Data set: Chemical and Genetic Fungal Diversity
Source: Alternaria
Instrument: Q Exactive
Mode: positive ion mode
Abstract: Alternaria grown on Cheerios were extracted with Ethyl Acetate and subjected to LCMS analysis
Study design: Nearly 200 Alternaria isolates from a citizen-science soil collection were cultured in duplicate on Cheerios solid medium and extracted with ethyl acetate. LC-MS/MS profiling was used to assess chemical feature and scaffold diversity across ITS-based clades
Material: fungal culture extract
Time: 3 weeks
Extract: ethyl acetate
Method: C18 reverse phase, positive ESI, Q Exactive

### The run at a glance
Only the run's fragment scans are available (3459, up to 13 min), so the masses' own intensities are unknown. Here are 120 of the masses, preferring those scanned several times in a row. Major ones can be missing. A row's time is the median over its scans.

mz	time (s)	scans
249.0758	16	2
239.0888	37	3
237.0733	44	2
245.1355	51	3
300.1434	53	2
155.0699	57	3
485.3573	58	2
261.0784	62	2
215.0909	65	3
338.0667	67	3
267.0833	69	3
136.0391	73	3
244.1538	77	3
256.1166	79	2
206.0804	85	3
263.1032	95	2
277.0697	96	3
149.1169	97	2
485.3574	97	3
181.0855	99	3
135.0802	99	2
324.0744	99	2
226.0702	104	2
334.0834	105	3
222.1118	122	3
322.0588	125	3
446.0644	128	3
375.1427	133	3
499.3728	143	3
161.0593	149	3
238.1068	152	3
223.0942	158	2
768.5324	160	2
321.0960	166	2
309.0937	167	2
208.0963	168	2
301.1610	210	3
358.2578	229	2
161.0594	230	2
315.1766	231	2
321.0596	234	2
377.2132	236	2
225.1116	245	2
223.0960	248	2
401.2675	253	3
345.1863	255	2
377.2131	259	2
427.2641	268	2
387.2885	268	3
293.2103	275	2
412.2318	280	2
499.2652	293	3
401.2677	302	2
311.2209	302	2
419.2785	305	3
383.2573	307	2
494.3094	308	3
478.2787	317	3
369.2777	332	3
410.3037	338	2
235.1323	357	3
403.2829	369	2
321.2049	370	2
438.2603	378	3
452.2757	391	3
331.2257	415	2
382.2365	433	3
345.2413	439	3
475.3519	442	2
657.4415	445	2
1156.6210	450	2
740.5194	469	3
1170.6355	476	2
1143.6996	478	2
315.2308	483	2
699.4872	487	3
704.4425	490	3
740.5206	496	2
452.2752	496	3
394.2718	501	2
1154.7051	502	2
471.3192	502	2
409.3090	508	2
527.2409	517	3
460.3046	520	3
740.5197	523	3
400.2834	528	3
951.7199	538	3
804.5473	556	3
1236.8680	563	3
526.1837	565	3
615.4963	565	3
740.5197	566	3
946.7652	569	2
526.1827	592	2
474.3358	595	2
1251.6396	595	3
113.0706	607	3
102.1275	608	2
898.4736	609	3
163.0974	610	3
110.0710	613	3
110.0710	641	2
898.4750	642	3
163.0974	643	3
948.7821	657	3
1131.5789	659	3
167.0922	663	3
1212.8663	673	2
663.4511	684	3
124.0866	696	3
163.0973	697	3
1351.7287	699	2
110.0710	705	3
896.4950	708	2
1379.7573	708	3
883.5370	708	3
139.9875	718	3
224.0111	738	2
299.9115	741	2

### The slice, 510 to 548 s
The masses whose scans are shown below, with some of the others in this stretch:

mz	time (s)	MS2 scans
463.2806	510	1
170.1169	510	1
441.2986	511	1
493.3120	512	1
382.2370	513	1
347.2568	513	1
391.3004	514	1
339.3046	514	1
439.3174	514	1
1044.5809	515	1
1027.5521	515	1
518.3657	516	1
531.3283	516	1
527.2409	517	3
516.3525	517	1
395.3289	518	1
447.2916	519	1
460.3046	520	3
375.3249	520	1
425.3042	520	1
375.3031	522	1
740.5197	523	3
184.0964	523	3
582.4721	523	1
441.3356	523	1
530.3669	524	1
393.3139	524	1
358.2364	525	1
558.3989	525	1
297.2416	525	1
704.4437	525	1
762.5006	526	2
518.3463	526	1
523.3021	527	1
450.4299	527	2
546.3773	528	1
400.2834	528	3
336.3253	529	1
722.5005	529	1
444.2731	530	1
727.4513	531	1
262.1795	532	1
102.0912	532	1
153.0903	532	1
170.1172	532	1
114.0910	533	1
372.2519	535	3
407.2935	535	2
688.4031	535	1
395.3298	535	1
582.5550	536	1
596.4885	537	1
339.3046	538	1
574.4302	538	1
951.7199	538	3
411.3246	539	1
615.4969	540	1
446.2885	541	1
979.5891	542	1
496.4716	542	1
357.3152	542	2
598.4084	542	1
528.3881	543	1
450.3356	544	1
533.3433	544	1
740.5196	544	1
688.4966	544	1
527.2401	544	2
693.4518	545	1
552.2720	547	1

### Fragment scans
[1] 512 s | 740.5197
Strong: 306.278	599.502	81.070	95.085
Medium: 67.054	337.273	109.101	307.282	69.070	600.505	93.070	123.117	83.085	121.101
Fragments are those of a phosphatidylethanolamine. Mass fits PE 36:4, C41H74NO8P, as [M+H]+.

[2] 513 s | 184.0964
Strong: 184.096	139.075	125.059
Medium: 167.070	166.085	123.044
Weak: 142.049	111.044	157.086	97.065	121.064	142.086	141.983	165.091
Likely formula C9H13NO3 ([M+H]+, ion C9H14NO3+). Confidence 0.90.
Structure candidates for C9H13NO3 [M+H]+, most likely first:
  3-Aipta, CC(=O)C1=C(O)C(C(C)C)NC1=O (0.15)
  something else (0.85)

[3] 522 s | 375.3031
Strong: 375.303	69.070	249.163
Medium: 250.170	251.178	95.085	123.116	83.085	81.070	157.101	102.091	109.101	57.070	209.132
Composition C28H39+; not identified further. This scan alone may not settle the call. Confidence 0.93.

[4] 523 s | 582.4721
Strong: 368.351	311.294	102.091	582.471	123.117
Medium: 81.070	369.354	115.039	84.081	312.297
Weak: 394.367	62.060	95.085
Composition C34H64NO6+; not identified further. Confidence 0.93.

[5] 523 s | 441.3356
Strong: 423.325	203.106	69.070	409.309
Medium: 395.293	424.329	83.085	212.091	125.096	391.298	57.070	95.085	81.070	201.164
Composition C29H45O3+; not identified further. Confidence 1.00.

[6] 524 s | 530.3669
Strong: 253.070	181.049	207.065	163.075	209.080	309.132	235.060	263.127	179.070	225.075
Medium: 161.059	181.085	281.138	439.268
Likely formula C28H48O8 ([M+NH4]+, ion C28H52NO8+). Confidence 0.88.

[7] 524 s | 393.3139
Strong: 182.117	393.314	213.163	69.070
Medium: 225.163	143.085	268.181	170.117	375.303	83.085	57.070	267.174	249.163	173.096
Composition C28H41O+; not identified further. This scan alone may not settle the call.

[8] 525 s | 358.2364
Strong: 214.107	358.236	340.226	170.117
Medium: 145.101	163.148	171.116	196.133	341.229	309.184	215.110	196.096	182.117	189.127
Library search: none. Formula: undetermined. Losses from the precursor: H2O to 340.226. By mass alone: 171.116 C13H15+, 170.117 C9H16NO2+, 163.148 C12H19+, 145.101 C11H13+.

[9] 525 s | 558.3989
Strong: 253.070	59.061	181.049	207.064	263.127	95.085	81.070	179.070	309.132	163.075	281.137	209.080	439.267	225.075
Likely formula C30H52O8 ([M+NH4]+, ion C30H56NO8+). Confidence 0.91. Class: Carboxylic acids and derivatives.

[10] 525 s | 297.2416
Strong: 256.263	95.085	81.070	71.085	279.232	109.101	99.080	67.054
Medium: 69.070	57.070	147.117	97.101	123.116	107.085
Composition C18H33O3+; not identified further. Confidence 1.00.

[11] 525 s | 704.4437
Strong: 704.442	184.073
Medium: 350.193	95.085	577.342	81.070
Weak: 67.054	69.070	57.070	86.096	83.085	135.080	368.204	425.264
Level 4: C36H63N3O9 | [M+Na]+.

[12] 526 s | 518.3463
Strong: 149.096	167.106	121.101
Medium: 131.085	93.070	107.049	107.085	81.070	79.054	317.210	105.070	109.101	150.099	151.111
Best ion formula, uncertain: C30H48NO6+. Confidence 0.81.

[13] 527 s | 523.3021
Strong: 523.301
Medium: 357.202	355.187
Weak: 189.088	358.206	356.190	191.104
Likely formula C30H44O6 ([M+Na]+, ion C30H44NaO6+). Confidence 0.96.

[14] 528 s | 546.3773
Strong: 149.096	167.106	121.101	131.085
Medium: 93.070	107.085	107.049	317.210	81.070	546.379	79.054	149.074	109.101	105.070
Formula only (level 4): ion C32H52NO6+; adduct uncertain.

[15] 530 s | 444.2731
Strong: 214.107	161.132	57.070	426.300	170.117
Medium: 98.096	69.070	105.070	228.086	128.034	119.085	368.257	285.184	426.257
Composition C26H38NO5+; not identified further. Confidence 1.00.

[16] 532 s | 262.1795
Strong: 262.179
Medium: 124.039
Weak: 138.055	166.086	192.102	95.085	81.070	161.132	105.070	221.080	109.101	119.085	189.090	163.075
Composition C16H24NO2+; not identified further. Confidence 1.00.

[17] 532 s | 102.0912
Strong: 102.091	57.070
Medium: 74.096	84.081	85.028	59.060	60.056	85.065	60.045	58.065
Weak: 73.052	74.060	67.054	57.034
Composition C5H12NO+; not identified further. Confidence 1.00.

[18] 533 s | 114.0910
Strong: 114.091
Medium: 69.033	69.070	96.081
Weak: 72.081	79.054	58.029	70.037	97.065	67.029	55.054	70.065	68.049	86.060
Composition C6H12NO+; not identified further. Confidence 1.00.

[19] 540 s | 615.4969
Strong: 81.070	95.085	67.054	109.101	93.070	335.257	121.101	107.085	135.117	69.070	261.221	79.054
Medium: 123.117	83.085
Composition C39H67O5+; not identified further. Confidence 0.99. Class: Glycerolipids.

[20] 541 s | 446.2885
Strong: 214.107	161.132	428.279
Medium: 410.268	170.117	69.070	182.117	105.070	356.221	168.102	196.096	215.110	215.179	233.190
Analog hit: a known compound | CCC(C)c1c(O)c(C(=O)C2C3C(C)CC(C)CC3C=CC2C2(C)OC2C)c(O)n1C | [M+H]+ | delta +15.9949 | +O. Formula C26H39NO5, [M+H]+. The link is tentative.

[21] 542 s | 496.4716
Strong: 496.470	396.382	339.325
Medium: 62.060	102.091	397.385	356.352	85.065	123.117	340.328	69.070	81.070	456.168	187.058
Likely formula C31H61NO3 ([M+H]+, ion C31H62NO3+). Confidence 0.89.
Structure candidates for C31H61NO3 [M+H]+, most likely first:
  CCCCCCCCCCCCCCCCCCCC(=O)OCCN1C(C)(C)CC(O)CC1(C)C (in silico) (0.15)
  something else (0.85)

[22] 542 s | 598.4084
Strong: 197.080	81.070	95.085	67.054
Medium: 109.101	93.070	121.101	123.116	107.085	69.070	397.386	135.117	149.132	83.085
Likely formula C36H52O6 ([M+NH4]+, ion C36H56NO6+). Confidence 0.87.

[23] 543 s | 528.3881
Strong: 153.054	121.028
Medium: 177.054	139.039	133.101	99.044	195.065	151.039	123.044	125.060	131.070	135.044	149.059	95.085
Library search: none. Formula: undetermined. By mass alone: 153.054 C8H9O3+, 139.039 C7H7O3+, 133.101 C10H13+, 123.044 C7H7O2+, 99.044 C5H7O2+.

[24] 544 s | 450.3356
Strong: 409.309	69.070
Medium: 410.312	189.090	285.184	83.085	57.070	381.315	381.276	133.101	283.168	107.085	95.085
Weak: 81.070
Best ion formula, uncertain: C30H44NO2+. This ion alone may not settle the call. Confidence 0.53.

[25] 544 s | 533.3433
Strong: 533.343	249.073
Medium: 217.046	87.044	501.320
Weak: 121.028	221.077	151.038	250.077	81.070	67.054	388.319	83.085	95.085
Best ion formula, uncertain: C29H50NaO7+. This ion alone may not settle the call. Confidence 0.70.

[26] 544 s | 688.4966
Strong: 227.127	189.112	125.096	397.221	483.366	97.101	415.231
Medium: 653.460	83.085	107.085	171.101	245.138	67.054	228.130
Best ion formula, uncertain: C37H70NO10+.

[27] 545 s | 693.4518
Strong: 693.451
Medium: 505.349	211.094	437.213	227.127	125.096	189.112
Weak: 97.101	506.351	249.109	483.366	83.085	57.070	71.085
Best ion formula, uncertain: C37H66NaO10+.

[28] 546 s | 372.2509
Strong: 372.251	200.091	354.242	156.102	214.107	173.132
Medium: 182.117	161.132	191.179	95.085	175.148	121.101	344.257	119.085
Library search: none. Formula: undetermined. Losses from the precursor: CO to 344.257. By mass alone: 173.132 C13H17+, 161.132 C12H17+, 156.102 C8H14NO2+, 121.101 C9H13+, 95.085 C7H11+.

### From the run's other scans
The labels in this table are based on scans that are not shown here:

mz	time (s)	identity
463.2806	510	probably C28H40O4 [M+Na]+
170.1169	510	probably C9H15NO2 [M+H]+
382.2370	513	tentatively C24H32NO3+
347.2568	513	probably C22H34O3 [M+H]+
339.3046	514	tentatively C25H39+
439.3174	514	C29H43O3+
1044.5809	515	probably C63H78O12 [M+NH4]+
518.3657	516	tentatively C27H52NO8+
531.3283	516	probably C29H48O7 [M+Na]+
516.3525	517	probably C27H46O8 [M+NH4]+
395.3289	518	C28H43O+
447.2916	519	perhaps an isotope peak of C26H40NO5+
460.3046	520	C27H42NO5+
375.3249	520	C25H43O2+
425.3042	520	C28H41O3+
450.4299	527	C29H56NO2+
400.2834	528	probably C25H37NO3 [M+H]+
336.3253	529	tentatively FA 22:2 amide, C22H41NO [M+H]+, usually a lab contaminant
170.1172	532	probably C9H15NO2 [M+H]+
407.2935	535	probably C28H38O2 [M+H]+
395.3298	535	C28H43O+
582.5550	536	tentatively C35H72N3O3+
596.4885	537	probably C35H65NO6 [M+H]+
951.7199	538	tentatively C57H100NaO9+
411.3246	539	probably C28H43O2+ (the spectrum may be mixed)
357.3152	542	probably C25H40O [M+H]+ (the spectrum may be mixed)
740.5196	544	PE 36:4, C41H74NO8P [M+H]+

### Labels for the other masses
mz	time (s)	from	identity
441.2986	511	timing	probably [M+H]+ of the molecule that gives 463.2806 (C28H40O4)
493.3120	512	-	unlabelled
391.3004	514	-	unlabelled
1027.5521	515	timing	probably [M+H]+ of the molecule that gives 1044.5809 (C63H78O12)
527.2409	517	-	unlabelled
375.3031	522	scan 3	probably C28H39+
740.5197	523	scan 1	PE 36:4, C41H74NO8P [M+H]+
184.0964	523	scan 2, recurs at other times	probably C9H13NO3 [M+H]+ (perhaps background, or a peak's tail)
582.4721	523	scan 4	C34H64NO6+
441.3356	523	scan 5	C29H45O3+
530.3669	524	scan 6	probably C28H48O8 [M+NH4]+
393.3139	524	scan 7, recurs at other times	probably C28H41O+ (perhaps background, or a peak's tail)
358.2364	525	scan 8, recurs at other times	unlabelled (perhaps background, or a peak's tail)
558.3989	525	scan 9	probably C30H52O8 [M+NH4]+
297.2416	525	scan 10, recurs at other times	C18H33O3+ (perhaps background, or a peak's tail)
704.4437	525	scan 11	probably C36H63N3O9 [M+Na]+
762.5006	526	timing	probably [M+Na]+ of the molecule that gives 740.5197 (PE 36:4)
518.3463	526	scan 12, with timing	probably [M+NH4]+ of the molecule that gives 523.3021 (C30H44O6)
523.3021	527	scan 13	probably C30H44O6 [M+Na]+
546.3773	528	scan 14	C32H52NO6+
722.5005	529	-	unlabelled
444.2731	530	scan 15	C26H38NO5+
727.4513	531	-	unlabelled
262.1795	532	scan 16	C16H24NO2+
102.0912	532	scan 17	C5H12NO+
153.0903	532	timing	probably [M+H-NH3]+ of the molecule that gives 170.1172 (C9H15NO2)
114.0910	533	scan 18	C6H12NO+
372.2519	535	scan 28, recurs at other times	unlabelled (perhaps background, or a peak's tail)
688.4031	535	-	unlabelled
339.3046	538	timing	probably [M+H-H2O]+ of the molecule that gives 357.3152 (C25H40O)
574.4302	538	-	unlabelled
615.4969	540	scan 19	C39H67O5+
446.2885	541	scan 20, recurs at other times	probably C26H39NO5 [M+H]+ (perhaps background, or a peak's tail)
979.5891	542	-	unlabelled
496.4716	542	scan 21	probably C31H61NO3 [M+H]+
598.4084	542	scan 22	probably C36H52O6 [M+NH4]+
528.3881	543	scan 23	unlabelled
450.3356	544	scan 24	tentatively C30H44NO2+
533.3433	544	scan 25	tentatively C29H50NaO7+
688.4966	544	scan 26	tentatively C37H70NO10+
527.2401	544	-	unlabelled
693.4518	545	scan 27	tentatively C37H66NaO10+
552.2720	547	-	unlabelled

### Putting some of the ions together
- At 510 s, 2 masses probably come from one molecule, C28H40O4: 463.2806 [M+Na]+ and 441.2986 [M+H]+.
- At 515 s, 2 masses probably come from one molecule, C63H78O12: 1044.5809 [M+NH4]+ and 1027.5521 [M+H]+.
- At 523 s, 2 masses probably come from one molecule, PE 36:4 (C41H74NO8P): 740.5197 [M+H]+ and 762.5006 [M+Na]+.
- At 527 s, 2 masses probably come from one molecule, C30H44O6: 523.3021 [M+Na]+ and 518.3463 [M+NH4]+.
- At 532 s, 2 masses probably come from one molecule, C9H15NO2: 170.1172 [M+H]+ and 153.0903 [M+H-NH3]+.
- At 542 s, 2 masses probably come from one molecule, C25H40O: 357.3152 [M+H]+ and 339.3046 [M+H-H2O]+.